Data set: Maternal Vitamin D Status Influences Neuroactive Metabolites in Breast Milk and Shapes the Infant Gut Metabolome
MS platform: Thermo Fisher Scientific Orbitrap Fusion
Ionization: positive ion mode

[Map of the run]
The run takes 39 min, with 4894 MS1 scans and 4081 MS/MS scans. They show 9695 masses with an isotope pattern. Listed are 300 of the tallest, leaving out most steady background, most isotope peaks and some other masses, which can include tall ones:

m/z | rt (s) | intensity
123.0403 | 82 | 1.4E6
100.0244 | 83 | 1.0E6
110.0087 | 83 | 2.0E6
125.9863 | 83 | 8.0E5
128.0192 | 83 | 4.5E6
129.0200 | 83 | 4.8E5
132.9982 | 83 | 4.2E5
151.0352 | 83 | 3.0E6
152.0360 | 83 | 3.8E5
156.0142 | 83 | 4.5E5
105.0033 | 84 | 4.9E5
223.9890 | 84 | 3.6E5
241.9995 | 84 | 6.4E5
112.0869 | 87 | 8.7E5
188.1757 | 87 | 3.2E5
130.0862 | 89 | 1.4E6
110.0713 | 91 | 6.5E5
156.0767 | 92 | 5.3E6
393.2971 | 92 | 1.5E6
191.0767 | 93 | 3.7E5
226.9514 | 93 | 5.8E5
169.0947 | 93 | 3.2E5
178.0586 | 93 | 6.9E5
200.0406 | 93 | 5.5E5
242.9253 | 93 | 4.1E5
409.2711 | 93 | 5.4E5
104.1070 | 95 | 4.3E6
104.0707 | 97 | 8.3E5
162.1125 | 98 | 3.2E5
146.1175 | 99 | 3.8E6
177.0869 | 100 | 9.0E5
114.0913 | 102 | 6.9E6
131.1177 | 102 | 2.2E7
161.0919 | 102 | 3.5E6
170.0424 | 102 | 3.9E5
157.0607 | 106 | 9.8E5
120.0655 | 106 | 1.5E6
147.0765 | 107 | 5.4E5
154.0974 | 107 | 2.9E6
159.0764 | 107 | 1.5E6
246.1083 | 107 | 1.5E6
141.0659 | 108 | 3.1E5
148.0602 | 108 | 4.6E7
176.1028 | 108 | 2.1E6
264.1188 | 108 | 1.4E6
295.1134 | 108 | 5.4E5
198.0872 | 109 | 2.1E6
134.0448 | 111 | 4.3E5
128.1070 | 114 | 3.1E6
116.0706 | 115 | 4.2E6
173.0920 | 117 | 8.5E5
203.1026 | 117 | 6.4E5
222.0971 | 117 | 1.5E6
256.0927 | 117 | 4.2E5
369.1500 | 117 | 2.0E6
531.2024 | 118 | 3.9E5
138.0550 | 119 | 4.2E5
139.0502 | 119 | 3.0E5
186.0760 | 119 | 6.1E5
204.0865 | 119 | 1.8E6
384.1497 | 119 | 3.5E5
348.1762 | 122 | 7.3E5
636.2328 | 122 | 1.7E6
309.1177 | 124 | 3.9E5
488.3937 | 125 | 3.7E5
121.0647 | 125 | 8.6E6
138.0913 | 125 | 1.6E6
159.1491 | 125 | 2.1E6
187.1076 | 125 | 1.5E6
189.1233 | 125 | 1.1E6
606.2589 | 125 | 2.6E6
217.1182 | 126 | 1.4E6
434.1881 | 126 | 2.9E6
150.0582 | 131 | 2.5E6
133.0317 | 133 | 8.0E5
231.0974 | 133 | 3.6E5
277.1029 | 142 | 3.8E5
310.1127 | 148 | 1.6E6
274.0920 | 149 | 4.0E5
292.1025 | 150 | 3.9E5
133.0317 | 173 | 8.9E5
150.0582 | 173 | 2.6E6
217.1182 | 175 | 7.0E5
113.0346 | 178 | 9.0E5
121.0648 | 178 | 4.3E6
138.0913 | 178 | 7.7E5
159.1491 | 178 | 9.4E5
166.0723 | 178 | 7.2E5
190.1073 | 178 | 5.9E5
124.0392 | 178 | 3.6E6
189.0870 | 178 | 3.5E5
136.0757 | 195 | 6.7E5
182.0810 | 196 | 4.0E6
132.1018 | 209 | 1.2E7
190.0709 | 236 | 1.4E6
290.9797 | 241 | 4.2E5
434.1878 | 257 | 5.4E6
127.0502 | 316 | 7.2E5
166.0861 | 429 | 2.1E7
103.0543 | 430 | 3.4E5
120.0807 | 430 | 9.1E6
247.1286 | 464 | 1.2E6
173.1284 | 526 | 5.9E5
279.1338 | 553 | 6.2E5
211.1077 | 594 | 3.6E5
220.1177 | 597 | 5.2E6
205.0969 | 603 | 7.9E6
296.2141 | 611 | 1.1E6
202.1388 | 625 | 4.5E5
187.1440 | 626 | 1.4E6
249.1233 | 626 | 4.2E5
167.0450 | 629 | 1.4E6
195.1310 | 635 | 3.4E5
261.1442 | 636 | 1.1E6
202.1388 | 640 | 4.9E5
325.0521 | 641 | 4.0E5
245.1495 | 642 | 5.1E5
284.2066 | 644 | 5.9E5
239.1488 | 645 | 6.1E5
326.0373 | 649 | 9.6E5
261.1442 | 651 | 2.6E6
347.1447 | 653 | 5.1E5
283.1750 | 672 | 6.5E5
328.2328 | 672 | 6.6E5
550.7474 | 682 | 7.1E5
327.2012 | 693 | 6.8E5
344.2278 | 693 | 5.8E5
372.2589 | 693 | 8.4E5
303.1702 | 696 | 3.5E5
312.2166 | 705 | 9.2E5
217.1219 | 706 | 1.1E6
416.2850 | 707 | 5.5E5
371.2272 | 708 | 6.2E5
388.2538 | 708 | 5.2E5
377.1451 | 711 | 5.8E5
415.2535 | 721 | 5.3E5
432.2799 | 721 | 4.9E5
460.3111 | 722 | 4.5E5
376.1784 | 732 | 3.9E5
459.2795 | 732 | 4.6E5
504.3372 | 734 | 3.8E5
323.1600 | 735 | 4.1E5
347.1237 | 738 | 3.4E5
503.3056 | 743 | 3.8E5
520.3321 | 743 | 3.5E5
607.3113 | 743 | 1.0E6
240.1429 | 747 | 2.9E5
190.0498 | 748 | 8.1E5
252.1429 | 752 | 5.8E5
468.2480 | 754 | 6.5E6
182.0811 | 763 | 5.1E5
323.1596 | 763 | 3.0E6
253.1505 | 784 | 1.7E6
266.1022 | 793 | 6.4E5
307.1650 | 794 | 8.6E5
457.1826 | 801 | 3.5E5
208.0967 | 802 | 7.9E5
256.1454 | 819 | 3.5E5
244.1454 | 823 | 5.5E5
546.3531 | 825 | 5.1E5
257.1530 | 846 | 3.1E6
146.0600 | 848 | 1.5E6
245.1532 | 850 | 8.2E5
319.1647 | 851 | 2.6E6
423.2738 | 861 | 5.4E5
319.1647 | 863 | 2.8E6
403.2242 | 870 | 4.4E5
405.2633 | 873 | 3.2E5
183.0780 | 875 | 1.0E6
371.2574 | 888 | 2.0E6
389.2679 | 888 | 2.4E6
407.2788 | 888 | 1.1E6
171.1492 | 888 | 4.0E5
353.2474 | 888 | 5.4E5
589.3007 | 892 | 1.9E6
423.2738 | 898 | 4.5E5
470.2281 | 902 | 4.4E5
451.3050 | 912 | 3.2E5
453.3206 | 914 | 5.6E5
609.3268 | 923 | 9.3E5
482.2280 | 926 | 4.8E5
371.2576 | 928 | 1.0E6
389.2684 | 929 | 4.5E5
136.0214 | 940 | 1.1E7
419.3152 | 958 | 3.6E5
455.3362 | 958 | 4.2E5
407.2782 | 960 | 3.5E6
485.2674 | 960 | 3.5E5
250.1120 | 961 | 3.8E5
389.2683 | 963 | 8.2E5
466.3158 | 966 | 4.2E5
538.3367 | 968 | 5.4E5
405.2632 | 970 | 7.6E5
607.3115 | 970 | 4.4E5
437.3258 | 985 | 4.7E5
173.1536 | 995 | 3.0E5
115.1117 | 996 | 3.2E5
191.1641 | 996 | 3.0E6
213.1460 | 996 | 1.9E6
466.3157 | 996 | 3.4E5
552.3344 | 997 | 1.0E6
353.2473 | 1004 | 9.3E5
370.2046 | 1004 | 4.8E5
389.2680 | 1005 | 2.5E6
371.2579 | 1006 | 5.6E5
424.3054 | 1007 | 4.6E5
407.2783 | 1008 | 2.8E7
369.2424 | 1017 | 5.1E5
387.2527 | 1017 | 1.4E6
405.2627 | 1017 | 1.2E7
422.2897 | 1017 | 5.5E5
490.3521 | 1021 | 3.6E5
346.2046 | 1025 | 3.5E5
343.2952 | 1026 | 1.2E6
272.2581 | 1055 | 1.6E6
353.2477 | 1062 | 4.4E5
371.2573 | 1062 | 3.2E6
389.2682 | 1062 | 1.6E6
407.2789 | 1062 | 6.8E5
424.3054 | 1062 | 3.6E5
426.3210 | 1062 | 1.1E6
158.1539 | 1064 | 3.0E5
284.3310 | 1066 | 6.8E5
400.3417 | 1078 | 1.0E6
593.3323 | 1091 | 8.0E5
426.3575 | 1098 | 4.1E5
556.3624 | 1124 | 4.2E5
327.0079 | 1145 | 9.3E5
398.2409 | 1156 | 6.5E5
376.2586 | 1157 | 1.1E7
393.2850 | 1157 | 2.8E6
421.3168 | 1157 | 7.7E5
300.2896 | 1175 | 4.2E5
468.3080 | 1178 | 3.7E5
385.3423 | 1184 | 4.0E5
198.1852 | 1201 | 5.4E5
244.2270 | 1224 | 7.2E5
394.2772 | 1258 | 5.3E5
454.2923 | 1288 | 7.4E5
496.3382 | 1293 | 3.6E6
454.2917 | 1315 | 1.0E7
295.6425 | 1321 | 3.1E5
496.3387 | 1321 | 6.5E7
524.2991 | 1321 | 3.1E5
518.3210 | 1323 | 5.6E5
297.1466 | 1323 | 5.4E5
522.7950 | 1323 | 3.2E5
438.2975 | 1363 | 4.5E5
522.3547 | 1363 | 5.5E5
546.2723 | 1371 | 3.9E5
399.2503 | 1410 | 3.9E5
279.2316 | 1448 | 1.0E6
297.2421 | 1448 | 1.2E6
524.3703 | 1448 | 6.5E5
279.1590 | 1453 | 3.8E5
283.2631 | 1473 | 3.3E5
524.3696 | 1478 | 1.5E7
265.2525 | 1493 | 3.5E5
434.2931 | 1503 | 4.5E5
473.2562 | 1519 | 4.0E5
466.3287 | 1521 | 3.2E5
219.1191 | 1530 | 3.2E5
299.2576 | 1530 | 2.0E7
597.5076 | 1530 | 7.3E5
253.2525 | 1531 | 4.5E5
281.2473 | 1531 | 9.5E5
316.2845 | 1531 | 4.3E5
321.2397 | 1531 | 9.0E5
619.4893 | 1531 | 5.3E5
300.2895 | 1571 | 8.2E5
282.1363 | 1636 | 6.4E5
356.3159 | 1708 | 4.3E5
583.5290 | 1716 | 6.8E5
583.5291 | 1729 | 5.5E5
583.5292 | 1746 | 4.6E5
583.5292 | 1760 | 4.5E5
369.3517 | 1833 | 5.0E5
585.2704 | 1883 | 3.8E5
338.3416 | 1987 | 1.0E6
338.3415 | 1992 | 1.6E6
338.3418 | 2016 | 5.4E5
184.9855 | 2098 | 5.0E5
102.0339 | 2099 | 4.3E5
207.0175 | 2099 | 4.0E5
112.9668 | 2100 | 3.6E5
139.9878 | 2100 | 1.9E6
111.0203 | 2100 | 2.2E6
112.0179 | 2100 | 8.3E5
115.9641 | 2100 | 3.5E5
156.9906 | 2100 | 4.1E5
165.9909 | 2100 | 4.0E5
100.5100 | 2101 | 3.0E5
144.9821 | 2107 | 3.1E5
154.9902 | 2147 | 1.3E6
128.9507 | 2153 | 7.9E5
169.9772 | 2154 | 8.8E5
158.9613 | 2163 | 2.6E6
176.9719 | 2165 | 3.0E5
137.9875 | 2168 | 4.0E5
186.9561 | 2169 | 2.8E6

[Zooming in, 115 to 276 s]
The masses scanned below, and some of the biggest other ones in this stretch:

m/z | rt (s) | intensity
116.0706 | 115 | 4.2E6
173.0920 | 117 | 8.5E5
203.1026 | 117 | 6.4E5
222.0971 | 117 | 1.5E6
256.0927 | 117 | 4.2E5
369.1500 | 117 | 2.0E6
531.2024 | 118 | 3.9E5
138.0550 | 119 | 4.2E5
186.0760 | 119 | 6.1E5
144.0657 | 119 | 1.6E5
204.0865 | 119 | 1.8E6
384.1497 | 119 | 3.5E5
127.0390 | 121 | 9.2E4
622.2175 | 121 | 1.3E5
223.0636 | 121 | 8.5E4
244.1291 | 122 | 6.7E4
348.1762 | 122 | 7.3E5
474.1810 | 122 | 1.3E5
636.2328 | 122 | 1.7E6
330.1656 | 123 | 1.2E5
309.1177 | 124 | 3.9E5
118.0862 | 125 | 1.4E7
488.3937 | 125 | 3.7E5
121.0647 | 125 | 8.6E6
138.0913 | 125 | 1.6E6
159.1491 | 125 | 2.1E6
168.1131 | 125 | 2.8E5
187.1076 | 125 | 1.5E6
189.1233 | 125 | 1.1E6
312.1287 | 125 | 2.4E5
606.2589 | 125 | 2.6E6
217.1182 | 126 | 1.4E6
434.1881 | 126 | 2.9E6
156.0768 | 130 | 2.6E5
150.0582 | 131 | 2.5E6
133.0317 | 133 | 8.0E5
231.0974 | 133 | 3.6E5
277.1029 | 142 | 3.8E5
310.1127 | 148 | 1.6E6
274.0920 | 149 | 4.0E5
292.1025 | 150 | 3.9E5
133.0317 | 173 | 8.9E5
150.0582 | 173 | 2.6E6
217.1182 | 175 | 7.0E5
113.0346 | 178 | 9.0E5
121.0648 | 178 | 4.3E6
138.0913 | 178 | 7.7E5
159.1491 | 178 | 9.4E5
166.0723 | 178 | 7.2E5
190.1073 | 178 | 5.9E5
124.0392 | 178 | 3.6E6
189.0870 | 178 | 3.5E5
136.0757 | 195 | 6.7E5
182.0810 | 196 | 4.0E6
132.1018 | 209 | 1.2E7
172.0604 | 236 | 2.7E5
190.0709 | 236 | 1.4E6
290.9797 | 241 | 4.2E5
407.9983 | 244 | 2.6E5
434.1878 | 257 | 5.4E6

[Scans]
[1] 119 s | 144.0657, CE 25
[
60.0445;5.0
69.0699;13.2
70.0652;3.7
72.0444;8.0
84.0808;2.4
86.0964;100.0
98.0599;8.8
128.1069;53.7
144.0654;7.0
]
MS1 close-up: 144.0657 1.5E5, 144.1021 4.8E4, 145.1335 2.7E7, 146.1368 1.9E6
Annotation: Ion formula C6H10NO3+; adduct and structure open. Much of the strong signal is not assigned to this ion.

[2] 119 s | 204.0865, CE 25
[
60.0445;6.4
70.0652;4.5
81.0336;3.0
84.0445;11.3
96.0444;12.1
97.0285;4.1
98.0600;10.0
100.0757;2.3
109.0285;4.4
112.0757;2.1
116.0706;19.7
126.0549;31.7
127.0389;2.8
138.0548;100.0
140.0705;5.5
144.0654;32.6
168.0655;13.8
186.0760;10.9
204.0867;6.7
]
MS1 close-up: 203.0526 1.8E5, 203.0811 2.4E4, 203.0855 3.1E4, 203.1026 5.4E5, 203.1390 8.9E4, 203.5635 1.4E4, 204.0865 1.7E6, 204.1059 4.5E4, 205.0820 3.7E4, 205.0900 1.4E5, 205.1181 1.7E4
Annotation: Ion formula C8H14NO5+; adduct and structure open. Likely class: Organooxygen compounds.
Peaks:
- 204.0867 C8H14NO5+ (precursor)
- 186.0760 C8H12NO4+ (H2O lost)
- 168.0655 C8H10NO3+ (2 H2O lost)
- 144.0654 C6H10NO3+ (C2H4O2 lost)
- 140.0705 C7H10NO2+ (CH2O2 + H2O lost)
- 138.0548 C7H8NO2+
- 126.0549 C6H8NO2+ (C2H6O3 lost)
- 116.0706 C5H10NO2+ (C3H4O3 lost)
- 109.0285 C6H5O2+
- 98.0600 C5H8NO+ (C3H6O4 lost)
- 97.0285 C5H5O2+ (C3H9NO3 lost)
- 96.0444 C5H6NO+ (C3H8O4 lost)
- 84.0445 C4H6NO+ (C4H8O4 lost)
- 70.0652 C4H8N+ (C4H6O5 lost)
- 60.0445 C2H6NO+ (C6H8O4 lost)

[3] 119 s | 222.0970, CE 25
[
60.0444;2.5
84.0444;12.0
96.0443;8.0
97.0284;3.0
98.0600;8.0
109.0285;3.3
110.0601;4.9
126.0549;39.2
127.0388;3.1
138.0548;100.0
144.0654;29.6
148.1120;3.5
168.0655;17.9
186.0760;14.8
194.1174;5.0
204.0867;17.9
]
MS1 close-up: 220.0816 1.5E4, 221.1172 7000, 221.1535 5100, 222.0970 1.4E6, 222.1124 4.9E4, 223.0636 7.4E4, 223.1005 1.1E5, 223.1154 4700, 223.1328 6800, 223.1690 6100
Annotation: N-acetylglucosamine, C8H15NO6, [M+H]+, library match (level 2). SMILES CC(=O)NC1C(O)OC(CO)C(O)C1O The isomer N-Acetyl-D-Mannosamine (CC(O)=NC(C=O)C(O)C(O)C(O)CO) fits about as well.
Peaks:
- 204.0867 C8H14NO5+ (H2O lost)
- 186.0760 C8H12NO4+ (2 H2O lost)
- 168.0655 C8H10NO3+ (3 H2O lost)
- 144.0654 C6H10NO3+ (C2H6O3 lost)
- 138.0548 C7H8NO2+
- 127.0388 C6H7O3+
- 126.0549 C6H8NO2+
- 109.0285 C6H5O2+
- 98.0600 C5H8NO+ (C3H8O5 lost)
- 97.0284 C5H5O2+
- 96.0443 C5H6NO+
- 84.0444 C4H6NO+ (C4H10O5 lost)
- 60.0444 C2H6NO+ (C6H10O5 lost)

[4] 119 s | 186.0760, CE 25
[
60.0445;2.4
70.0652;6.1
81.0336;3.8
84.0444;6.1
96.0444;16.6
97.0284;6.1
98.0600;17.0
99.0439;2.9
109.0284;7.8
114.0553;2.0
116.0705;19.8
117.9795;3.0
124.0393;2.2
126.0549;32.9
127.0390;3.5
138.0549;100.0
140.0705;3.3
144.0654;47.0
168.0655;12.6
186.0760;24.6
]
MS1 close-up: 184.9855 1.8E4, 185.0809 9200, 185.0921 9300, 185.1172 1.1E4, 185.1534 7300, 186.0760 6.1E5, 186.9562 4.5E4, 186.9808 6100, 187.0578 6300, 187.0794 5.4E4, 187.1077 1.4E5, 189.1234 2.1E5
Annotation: Elutes with scan 3, and together they fit one molecule, C8H15NO6, as [M+H]+ there and [M+H-2H2O]+ here. The ion is then C8H12NO4+.
Peaks:
- 186.0760 C8H12NO4+ (precursor)
- 168.0655 C8H10NO3+ (H2O lost)
- 144.0654 C6H10NO3+ (C2H2O lost)
- 138.0549 C7H8NO2+ (CH4O2 lost)
- 126.0549 C6H8NO2+ (C2H4O2 lost)
- 116.0705 C5H10NO2+ (C3H2O2 lost)
- 109.0284 C6H5O2+ (C2H7NO2 lost)
- 98.0600 C5H8NO+ (C3H4O3 lost)
- 97.0284 C5H5O2+ (C3H7NO2 lost)
- 96.0444 C5H6NO+ (C3H6O3 lost)
- 84.0444 C4H6NO+ (C4H6O3 lost)
- 70.0652 C4H8N+ (C4H4O4 lost)

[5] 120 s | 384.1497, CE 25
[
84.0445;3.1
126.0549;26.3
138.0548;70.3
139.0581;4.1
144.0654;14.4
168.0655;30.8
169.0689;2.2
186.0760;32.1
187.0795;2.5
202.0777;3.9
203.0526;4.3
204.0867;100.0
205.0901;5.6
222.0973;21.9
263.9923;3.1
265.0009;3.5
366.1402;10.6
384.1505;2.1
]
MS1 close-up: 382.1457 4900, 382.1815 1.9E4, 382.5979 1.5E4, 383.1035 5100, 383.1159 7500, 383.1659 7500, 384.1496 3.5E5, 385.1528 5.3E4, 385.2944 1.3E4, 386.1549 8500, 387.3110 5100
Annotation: Putatively Gal.beta.1-4GlcNAc (C14H25NO11, [M+H]+): CC(=O)NC1C(O)OC(CO)C(OC2OC(CO)C(O)C(O)C2O)C1O Alternative with the same formula: Glycan Lacto-N-biose (CC(=O)NC1C(O)OC(CO)C(O)C1OC1OC(CO)C(O)C(O)C1O). Class: Organooxygen compounds.
Peaks:
- 384.1505 C14H26NO11+ (precursor)
- 366.1402 C14H24NO10+ (H2O lost)
- 222.0973 C8H16NO6+ (C6H10O5 lost)
- 204.0867 C8H14NO5+ (C6H12O6 lost)
- 186.0760 C8H12NO4+ (C6H14O7 lost)
- 168.0655 C8H10NO3+
- 144.0654 C6H10NO3+
- 138.0548 C7H8NO2+
- 126.0549 C6H8NO2+

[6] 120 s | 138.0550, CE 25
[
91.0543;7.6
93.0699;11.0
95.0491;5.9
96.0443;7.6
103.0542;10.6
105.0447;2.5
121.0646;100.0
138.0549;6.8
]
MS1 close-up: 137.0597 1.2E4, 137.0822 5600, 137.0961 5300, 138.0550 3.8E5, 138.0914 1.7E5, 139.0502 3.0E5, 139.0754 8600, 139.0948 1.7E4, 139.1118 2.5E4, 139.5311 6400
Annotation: Elutes with scan 3, whose fragments include this mass, so it may be a piece formed before the scan. From this scan alone: Ion formula C7H8NO2+; adduct and structure open. Possibly formed in the source. Much of the strong signal is not assigned to this ion.

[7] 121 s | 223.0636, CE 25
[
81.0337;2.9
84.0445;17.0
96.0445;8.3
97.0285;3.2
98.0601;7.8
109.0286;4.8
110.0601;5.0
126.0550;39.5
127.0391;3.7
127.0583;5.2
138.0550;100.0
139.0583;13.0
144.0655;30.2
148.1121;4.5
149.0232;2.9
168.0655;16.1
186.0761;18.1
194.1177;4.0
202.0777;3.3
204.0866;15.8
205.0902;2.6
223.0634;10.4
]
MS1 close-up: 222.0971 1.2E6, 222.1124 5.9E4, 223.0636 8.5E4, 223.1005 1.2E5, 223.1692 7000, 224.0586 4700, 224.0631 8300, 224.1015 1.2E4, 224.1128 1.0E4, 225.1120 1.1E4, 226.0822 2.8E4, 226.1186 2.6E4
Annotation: Low-mass fragments fit 144.0655 C6H10NO3+, 96.0445 C5H6NO+, 84.0445 C4H6NO+. The spectrum may be mixed.

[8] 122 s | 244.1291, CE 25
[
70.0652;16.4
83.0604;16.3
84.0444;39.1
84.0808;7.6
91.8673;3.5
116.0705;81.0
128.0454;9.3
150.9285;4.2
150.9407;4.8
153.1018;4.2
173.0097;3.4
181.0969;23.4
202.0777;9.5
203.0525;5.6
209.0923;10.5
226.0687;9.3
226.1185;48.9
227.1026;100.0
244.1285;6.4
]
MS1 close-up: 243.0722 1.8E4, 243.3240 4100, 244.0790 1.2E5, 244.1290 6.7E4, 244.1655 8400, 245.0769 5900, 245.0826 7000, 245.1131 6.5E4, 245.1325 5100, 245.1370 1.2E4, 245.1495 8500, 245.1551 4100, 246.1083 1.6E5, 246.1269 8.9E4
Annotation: Tentatively glutaminylproline, NC(=O)CCC(N)C(=O)N1CCCC1C(=O)O or a related isomer (C10H17N3O4, [M+H]+). The spectrum may be mixed.
Peaks:
- 244.1285 C10H18N3O4+ (precursor)
- 227.1026 C10H15N2O4+ (NH3 lost)
- 226.1185 C10H16N3O3+ (H2O lost)
- 209.0923 C10H13N2O3+ (H2O + NH3 lost)
- 181.0969 C9H13N2O2+ (CH5NO2 lost)
- 153.1018 C8H13N2O+ (C2H5NO3 lost)
- 128.0454 C4H6N3O2+ (C6H12O2 lost)
- 116.0705 C5H10NO2+ (C5H8N2O2 lost)
- 84.0808 C5H10N+ (C5H8N2O4 lost)
- 84.0444 C4H6NO+ (C6H12N2O3 lost)
- 83.0604 C4H7N2+ (C6H11NO4 lost)
- 70.0652 C4H8N+ (C6H10N2O4 lost)

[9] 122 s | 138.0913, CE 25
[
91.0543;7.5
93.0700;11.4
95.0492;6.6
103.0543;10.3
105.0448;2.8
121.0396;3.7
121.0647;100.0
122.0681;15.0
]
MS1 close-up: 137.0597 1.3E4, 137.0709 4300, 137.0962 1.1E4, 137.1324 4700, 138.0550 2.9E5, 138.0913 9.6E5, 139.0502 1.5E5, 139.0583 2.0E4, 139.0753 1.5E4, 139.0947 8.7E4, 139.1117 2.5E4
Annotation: Ion formula C8H12NO+; adduct and structure open. Likely class: Benzene and substituted derivatives.
Peaks:
- 121.0647 C8H9O+ (NH3 lost)
- 103.0543 C8H7+ (H2O + NH3 lost)
- 95.0492 C6H7O+ (C2H5N lost)
- 93.0700 C7H9+ (CH3NO lost)
- 91.0543 C7H7+ (CH5NO lost)

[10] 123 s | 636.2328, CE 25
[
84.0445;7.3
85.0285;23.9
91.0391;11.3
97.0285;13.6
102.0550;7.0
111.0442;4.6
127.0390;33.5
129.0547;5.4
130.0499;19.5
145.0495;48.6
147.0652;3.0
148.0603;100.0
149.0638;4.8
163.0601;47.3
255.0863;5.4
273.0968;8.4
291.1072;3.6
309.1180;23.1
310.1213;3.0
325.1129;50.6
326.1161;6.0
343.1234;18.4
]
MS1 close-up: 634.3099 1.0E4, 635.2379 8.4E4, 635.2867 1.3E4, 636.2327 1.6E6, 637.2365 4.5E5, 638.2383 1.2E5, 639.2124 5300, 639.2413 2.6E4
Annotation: Ranked ion formulas (unconfirmed): C27H44NO12P2+ 0.58. Assuming C27H44NO12P2+: peaks explained: 309.1180 C12H21O9+, 273.0968 C12H17O7+, 255.0863 C12H15O6+, 163.0601 C6H11O5+, 145.0495 C6H9O4+, 129.0547 C6H9O3+, 127.0390 C6H7O3+, 111.0442 C6H7O2+, 97.0285 C5H5O2+, 91.0391 C3H7O3+, 85.0285 C4H5O2+.

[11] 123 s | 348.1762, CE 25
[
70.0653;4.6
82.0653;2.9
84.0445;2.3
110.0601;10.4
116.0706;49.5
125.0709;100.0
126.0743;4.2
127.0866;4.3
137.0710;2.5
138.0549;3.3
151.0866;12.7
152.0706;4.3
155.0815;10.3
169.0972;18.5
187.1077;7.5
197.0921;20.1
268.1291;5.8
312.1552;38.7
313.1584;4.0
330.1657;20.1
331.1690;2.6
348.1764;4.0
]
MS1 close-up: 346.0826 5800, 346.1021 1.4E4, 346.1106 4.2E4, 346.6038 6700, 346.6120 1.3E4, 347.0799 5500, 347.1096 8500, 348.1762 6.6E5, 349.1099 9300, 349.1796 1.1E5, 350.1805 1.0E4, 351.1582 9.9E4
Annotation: Ion C14H26N3O7+, likely [M+H]+ of C14H25N3O7; structure open.
Peaks:
- 348.1764 C14H26N3O7+ (precursor)
- 330.1657 C14H24N3O6+ (H2O lost)
- 312.1552 C14H22N3O5+ (2 H2O lost)
- 268.1291 C12H18N3O4+
- 197.0921 C9H13N2O3+ (C5H13NO4 lost)
- 187.1077 C8H15N2O3+ (C6H11NO4 lost)
- 169.0972 C8H13N2O2+ (C6H13NO5 lost)
- 155.0815 C7H11N2O2+ (C7H15NO5 lost)
- 152.0706 C8H10NO2+ (C6H16N2O5 lost)
- 151.0866 C8H11N2O+ (C6H15NO6 lost)
- 127.0866 C6H11N2O+
- 125.0709 C6H9N2O+
- 116.0706 C5H10NO2+
- 110.0601 C6H8NO+
- 70.0653 C4H8N+

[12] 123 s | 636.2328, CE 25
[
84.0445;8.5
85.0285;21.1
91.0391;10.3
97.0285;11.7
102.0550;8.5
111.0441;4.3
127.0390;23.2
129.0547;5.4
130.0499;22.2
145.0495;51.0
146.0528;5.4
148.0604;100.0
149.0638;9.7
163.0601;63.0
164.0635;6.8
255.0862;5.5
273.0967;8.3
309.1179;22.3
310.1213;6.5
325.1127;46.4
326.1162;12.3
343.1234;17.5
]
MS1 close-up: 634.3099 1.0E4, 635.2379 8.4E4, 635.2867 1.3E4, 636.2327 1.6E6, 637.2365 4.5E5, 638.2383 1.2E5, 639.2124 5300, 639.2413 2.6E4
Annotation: Low-mass fragments fit 163.0601 C6H11O5+, 148.0604 C5H10NO4+, 145.0495 C6H9O4+, 130.0499 C5H8NO3+, 129.0547 C6H9O3+, 127.0390 C6H7O3+, 102.0550 C4H8NO2+, 97.0285 C5H5O2+, 91.0391 C3H7O3+, 85.0285 C4H5O2+, 84.0445 C4H6NO+.

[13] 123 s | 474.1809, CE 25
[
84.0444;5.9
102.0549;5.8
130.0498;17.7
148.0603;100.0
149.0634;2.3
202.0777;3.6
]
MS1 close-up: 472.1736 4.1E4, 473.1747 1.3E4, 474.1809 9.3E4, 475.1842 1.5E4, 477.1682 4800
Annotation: Low-mass fragments fit 148.0603 C5H10NO4+, 130.0498 C5H8NO3+, 102.0549 C4H8NO2+, 84.0444 C4H6NO+.

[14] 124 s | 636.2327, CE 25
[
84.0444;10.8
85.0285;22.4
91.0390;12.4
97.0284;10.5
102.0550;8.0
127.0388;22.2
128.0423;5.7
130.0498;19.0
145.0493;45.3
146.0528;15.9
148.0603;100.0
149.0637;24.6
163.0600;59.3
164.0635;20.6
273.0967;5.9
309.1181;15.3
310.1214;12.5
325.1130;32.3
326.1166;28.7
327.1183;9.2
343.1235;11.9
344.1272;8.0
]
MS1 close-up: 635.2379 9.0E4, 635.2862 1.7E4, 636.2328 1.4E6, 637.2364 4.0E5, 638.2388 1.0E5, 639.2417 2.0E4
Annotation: Low-mass fragments fit 163.0600 C6H11O5+, 148.0603 C5H10NO4+, 130.0498 C5H8NO3+, 127.0388 C6H7O3+, 102.0550 C4H8NO2+, 97.0284 C5H5O2+, 91.0390 C3H7O3+, 85.0285 C4H5O2+, 84.0444 C4H6NO+.

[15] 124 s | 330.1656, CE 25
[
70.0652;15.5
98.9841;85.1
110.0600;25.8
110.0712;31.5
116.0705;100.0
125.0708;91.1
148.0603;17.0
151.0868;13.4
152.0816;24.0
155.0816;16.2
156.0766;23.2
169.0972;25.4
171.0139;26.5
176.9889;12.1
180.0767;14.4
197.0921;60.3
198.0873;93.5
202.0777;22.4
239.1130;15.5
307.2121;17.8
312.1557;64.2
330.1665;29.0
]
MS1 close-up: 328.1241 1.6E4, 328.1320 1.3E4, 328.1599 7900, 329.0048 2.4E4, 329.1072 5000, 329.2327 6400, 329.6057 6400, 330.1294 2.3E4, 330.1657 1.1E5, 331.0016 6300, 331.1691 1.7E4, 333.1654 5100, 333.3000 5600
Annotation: Comes out with scan 11, and together they fit one molecule, C14H25N3O7, as [M+H]+ there and [M+H-H2O]+ here. So this ion is probably C14H24N3O6+.
Peaks:
- 330.1665 C14H24N3O6+ (precursor)
- 312.1557 C14H22N3O5+ (H2O lost)
- 198.0873 C8H12N3O3+ (C6H12O3 lost)
- 197.0921 C9H13N2O3+ (C5H11NO3 lost)
- 180.0767 C8H10N3O2+ (C6H14O4 lost)
- 169.0972 C8H13N2O2+ (C6H11NO4 lost)
- 156.0766 C6H10N3O2+ (C8H14O4 lost)
- 155.0816 C7H11N2O2+ (C7H13NO4 lost)
- 152.0816 C7H10N3O+ (C7H14O5 lost)
- 151.0868 C8H11N2O+ (C6H13NO5 lost)
- 148.0603 C5H10NO4+ (C9H14N2O2 lost)
- 125.0708 C6H9N2O+
- 116.0705 C5H10NO2+
- 110.0712 C5H8N3+
- 110.0600 C6H8NO+
- 70.0652 C4H8N+

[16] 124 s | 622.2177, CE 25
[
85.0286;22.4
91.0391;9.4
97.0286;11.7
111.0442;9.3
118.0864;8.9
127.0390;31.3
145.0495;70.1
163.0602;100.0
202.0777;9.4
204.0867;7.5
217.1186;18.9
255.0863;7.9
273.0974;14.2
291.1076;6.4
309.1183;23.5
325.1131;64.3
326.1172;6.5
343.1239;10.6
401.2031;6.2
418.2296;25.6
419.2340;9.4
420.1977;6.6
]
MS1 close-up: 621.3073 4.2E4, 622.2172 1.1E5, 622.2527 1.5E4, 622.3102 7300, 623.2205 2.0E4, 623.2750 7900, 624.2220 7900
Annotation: Low-mass fragments fit 163.0602 C6H11O5+, 145.0495 C6H9O4+, 127.0390 C6H7O3+, 118.0864 C5H12NO2+, 111.0442 C6H7O2+, 97.0286 C5H5O2+, 91.0391 C3H7O3+, 85.0286 C4H5O2+.

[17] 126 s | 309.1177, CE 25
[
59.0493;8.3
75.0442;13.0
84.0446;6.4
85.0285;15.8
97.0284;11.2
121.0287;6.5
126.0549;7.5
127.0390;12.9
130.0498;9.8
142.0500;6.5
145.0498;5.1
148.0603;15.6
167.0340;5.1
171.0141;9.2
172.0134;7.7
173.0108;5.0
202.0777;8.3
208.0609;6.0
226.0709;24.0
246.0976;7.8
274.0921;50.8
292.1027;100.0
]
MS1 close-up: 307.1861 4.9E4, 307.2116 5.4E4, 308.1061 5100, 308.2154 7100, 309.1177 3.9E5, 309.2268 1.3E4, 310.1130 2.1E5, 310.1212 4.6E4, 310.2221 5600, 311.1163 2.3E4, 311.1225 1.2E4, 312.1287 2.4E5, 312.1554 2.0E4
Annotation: Ion formula C12H21O9+; adduct and structure open. Much of the strong signal is not assigned to this ion.

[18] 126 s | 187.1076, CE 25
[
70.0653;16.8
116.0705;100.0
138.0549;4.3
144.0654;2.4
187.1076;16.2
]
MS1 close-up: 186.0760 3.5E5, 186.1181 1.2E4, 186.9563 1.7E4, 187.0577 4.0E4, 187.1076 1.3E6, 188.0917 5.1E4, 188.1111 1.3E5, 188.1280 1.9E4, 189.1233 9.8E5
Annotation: Likely Alanyl-proline, CC(N)C(=O)N1CCCC1C(=O)O or a close isomer (C8H14N2O3, [M+H]+).
Peaks:
- 187.1076 C8H15N2O3+ (precursor)
- 138.0549 C7H8NO2+
- 116.0705 C5H10NO2+ (C3H5NO lost)
- 70.0653 C4H8N+ (C4H7NO3 lost)

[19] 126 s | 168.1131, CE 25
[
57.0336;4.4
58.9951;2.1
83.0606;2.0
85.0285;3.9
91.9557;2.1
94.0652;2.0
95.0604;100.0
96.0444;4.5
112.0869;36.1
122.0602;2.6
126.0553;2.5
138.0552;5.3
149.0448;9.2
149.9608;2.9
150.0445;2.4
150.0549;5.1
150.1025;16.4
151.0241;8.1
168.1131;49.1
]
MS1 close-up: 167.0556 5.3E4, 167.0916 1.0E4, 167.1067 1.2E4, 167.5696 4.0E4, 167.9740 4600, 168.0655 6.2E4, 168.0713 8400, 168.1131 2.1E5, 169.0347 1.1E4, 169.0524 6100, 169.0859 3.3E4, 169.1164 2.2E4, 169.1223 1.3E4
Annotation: Tentatively N-[2-(1H-imidazol-5-yl)ethyl]propanamide, CCC(=O)NCCc1cnc[nH]1 or a related isomer (C8H13N3O, [M+H]+). The candidate was generated in silico.
Peaks:
- 168.1131 C8H14N3O+ (precursor)
- 150.1025 C8H12N3+ (H2O lost)
- 112.0869 C5H10N3+ (C3H4O lost)
- 96.0444 C5H6NO+ (C3H8N2 lost)
- 95.0604 C5H7N2+ (C3H7NO lost)
- 57.0336 C3H5O+ (C5H9N3 lost)

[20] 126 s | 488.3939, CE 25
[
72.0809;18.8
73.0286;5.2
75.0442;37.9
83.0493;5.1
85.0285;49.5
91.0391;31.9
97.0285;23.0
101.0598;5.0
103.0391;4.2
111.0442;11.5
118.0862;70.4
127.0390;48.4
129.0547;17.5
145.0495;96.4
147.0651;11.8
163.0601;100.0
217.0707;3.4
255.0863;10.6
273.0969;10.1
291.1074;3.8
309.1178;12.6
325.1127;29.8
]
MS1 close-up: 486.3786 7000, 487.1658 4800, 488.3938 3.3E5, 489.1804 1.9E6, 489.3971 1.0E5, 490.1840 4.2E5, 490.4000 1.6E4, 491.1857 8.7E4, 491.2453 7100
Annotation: Low-mass fragments fit 163.0601 C6H11O5+, 147.0651 C6H11O4+, 145.0495 C6H9O4+, 129.0547 C6H9O3+, 127.0390 C6H7O3+, 118.0862 C5H12NO2+, 111.0442 C6H7O2+, 97.0285 C5H5O2+, 91.0391 C3H7O3+, 85.0285 C4H5O2+, 83.0493 C5H7O+, 75.0442 C3H7O2+, 73.0286 C3H5O2+, 72.0809 C4H10N+. The spectrum may be mixed.

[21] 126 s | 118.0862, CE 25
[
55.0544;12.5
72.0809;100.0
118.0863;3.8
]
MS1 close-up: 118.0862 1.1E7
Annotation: Ion formula C5H12NO2+; adduct and structure open. Likely class: Carboxylic acids and derivatives.
Peaks:
- 118.0863 C5H12NO2+ (precursor)
- 72.0809 C4H10N+ (CH2O2 lost)
- 55.0544 C4H7+ (CH5NO2 lost)

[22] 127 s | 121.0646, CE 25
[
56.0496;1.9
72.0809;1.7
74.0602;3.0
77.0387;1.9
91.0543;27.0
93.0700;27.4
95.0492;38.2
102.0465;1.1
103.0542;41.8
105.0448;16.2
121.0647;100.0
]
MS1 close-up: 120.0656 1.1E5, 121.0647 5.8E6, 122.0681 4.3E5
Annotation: Ion formula C8H9O+; adduct and structure open.
Peaks:
- 121.0647 C8H9O+ (precursor)
- 103.0542 C8H7+ (H2O lost)
- 95.0492 C6H7O+ (C2H2 lost)
- 93.0700 C7H9+ (CO lost)
- 91.0543 C7H7+ (CH2O lost)
- 77.0387 C6H5+ (C2H4O lost)

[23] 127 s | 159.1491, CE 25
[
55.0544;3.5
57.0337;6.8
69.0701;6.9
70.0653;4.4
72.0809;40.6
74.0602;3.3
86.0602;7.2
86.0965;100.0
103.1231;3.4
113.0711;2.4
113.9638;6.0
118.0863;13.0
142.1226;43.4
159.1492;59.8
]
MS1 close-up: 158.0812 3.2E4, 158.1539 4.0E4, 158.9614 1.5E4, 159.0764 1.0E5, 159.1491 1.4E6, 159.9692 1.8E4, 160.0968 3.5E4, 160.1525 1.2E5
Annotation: [M+H]+ of C8H18N2O; best candidate, uncertain: C3:0 Cadaverine, CCC(=O)NCCCCCN.
Structure candidates for C8H18N2O [M+H]+, most likely first:
- 0.62 C3:0 Cadaverine, CCC(=O)NCCCCCN
- 0.38 not listed
Peaks:
- 159.1492 C8H19N2O+ (precursor)
- 142.1226 C8H16NO+ (NH3 lost)
- 86.0965 C5H12N+ (C3H7NO lost)
- 86.0602 C4H8NO+ (C4H11N lost)
- 72.0809 C4H10N+ (C4H9NO lost)
- 70.0653 C4H8N+ (C4H11NO lost)
- 69.0701 C5H9+ (C3H10N2O lost)
- 57.0337 C3H5O+ (C5H14N2 lost)

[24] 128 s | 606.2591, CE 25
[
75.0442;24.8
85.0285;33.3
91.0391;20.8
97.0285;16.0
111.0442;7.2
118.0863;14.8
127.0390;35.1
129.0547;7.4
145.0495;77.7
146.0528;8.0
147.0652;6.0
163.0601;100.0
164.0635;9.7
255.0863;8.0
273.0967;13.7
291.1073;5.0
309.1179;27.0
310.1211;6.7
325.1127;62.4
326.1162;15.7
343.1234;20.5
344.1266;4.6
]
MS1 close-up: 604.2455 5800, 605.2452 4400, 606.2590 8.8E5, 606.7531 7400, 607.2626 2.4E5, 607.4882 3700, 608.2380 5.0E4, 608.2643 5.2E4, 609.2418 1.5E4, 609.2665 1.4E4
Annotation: Best ion formula, uncertain: C23H44NO17+.
Peaks:
- 343.1234 C12H23O11+
- 325.1127 C12H21O10+
- 309.1179 C12H21O9+
- 291.1073 C12H19O8+
- 273.0967 C12H17O7+
- 255.0863 C12H15O6+
- 163.0601 C6H11O5+
- 147.0652 C6H11O4+
- 145.0495 C6H9O4+
- 129.0547 C6H9O3+
- 127.0390 C6H7O3+
- 118.0863 C5H12NO2+
- 111.0442 C6H7O2+
- 97.0285 C5H5O2+
- 91.0391 C3H7O3+
- 85.0285 C4H5O2+
- 75.0442 C3H7O2+

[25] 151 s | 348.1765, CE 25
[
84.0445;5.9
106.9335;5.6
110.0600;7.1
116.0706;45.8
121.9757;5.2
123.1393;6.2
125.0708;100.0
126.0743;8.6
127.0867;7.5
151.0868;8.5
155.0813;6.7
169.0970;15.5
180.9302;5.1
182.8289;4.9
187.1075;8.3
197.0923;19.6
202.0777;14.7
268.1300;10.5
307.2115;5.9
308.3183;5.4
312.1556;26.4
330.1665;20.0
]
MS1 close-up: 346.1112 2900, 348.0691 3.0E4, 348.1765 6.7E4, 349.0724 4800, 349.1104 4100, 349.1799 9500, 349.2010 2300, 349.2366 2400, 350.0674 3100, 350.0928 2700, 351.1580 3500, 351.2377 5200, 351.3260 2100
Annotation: Ion C14H26N3O7+, likely [M+H]+ of C14H25N3O7; structure open.
Peaks:
- 330.1665 C14H24N3O6+ (H2O lost)
- 312.1556 C14H22N3O5+ (2 H2O lost)
- 268.1300 C12H18N3O4+
- 197.0923 C9H13N2O3+ (C5H13NO4 lost)
- 187.1075 C8H15N2O3+ (C6H11NO4 lost)
- 169.0970 C8H13N2O2+ (C6H13NO5 lost)
- 155.0813 C7H11N2O2+ (C7H15NO5 lost)
- 151.0868 C8H11N2O+ (C6H15NO6 lost)
- 127.0867 C6H11N2O+
- 125.0708 C6H9N2O+
- 116.0706 C5H10NO2+
- 110.0600 C6H8NO+
- 84.0445 C4H6NO+

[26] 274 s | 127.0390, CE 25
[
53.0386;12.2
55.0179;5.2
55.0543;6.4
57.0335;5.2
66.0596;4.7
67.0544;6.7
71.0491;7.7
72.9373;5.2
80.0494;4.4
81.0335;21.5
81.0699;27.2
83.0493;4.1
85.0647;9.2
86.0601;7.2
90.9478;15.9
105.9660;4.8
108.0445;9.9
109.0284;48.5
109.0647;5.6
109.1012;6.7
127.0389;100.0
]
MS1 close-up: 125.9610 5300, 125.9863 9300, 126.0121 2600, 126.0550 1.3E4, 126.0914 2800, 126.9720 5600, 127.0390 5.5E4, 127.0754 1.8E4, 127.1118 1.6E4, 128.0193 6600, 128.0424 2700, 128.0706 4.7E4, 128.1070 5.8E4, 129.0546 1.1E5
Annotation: Ion formula C6H7O3+; adduct and structure open.
Peaks:
- 127.0389 C6H7O3+ (precursor)
- 109.0284 C6H5O2+ (H2O lost)
- 83.0493 C5H7O+ (CO2 lost)
- 81.0335 C5H5O+ (CH2O2 lost)
- 71.0491 C4H7O+ (C2O2 lost)
- 57.0335 C3H5O+ (C3H2O2 lost)
- 55.0543 C4H7+ (C2O3 lost)
- 55.0179 C3H3O+ (C3H4O2 lost)
- 53.0386 C4H5+ (C2H2O3 lost)

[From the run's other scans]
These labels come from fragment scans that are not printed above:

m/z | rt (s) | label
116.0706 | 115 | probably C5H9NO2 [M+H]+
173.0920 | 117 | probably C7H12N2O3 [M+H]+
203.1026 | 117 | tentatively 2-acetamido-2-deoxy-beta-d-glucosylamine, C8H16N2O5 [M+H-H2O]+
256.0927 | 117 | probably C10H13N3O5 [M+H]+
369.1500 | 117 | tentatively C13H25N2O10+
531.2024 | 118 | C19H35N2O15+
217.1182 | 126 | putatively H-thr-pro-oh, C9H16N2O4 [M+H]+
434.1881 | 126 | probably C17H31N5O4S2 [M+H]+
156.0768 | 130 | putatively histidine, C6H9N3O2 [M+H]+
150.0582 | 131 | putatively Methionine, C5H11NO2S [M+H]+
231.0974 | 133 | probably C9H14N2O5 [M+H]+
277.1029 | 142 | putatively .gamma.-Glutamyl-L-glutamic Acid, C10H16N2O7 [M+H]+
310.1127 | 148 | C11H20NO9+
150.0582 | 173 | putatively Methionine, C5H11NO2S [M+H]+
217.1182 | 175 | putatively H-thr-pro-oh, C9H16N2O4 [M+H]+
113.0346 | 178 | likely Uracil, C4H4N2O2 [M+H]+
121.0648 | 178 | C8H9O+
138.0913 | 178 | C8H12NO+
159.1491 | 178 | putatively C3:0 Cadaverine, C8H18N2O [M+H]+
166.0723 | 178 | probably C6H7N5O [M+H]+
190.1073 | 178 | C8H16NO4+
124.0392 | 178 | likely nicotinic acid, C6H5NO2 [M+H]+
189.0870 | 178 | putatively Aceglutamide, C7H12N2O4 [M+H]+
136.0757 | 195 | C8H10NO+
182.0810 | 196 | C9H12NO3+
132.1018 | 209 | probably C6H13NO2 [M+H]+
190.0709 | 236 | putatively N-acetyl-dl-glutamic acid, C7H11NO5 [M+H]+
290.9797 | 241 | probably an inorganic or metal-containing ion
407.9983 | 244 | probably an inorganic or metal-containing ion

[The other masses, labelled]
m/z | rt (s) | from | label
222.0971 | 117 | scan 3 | putatively N-acetylglucosamine or an isomer, C8H15NO6 [M+H]+
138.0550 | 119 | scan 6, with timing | C7H8NO2+, probably an in-source fragment of the molecule that gives 222.0971 (putatively N-acetylglucosamine or an isomer)
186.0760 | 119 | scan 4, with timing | probably [M+H-2H2O]+ of the molecule that gives 222.0971 (putatively N-acetylglucosamine or an isomer)
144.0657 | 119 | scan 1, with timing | C6H10NO3+, probably an in-source fragment of the molecule that gives 222.0971 (putatively N-acetylglucosamine or an isomer)
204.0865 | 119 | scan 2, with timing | probably [M+H-H2O]+ of the molecule that gives 222.0971 (putatively N-acetylglucosamine or an isomer)
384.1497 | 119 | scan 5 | putatively Gal.beta.1-4GlcNAc or an isomer, C14H25NO11 [M+H]+
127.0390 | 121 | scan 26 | C6H7O3+
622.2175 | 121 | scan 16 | no label
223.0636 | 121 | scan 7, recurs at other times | no label (perhaps background, or a peak's tail)
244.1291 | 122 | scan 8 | tentatively glutaminylproline or an isomer, C10H17N3O4 [M+H]+ (the spectrum may be mixed)
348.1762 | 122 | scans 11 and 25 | probably C14H25N3O7 [M+H]+
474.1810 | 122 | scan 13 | no label
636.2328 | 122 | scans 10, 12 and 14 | no label
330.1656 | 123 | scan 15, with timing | probably [M+H-H2O]+ of the molecule that gives 348.1762 (C14H25N3O7)
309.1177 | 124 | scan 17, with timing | C12H21O9+, probably an in-source fragment of the molecule that gives 606.2589 (tentatively C23H44NO17+)
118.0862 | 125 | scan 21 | C5H12NO2+
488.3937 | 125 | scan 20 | no label
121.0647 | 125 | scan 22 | C8H9O+
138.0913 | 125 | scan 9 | C8H12NO+
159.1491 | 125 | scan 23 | tentatively C3:0 Cadaverine, C8H18N2O [M+H]+
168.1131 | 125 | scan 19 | tentatively N-[2-(1H-imidazol-5-yl)ethyl]propanamide or an isomer, C8H13N3O [M+H]+
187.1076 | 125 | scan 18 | likely Alanyl-proline or an isomer, C8H14N2O3 [M+H]+
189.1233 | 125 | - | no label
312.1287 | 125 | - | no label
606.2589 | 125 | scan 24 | tentatively C23H44NO17+
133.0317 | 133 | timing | probably [M+H-NH3]+ of the molecule that gives 150.0582 (putatively Methionine)
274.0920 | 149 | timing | probably [M+H-2H2O]+ of the molecule that gives 310.1127 (C11H19NO9)
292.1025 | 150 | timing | probably [M+H-H2O]+ of the molecule that gives 310.1127 (C11H19NO9)
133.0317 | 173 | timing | probably [M+H-NH3]+ of the molecule that gives 150.0582 (putatively Methionine)
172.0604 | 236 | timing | probably [M+H-H2O]+ of the molecule that gives 190.0709 (putatively N-acetyl-dl-glutamic acid)
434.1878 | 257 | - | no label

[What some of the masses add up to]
- At 117 s, 5 masses probably come from one molecule, putatively N-acetylglucosamine or an isomer (C8H15NO6): 222.0971 [M+H]+, 204.0865 [M+H-H2O]+, 186.0760 [M+H-2H2O]+, 138.0550 fragment and 144.0657 fragment.
- At 122 s, 2 masses probably come from one molecule, C14H25N3O7: 348.1762 [M+H]+ and 330.1656 [M+H-H2O]+.
- At 131 s, 2 masses probably come from one molecule, putatively Methionine (C5H11NO2S): 150.0582 [M+H]+ and 133.0317 [M+H-NH3]+.
- At 148 s, 3 masses probably come from one molecule, C11H19NO9: 310.1127 [M+H]+, 292.1025 [M+H-H2O]+ and 274.0920 [M+H-2H2O]+.
- At 173 s, 2 masses probably come from one molecule, putatively Methionine (C5H11NO2S): 150.0582 [M+H]+ and 133.0317 [M+H-NH3]+.
- At 236 s, 2 masses probably come from one molecule, putatively N-acetyl-dl-glutamic acid (C7H11NO5): 190.0709 [M+H]+ and 172.0604 [M+H-H2O]+.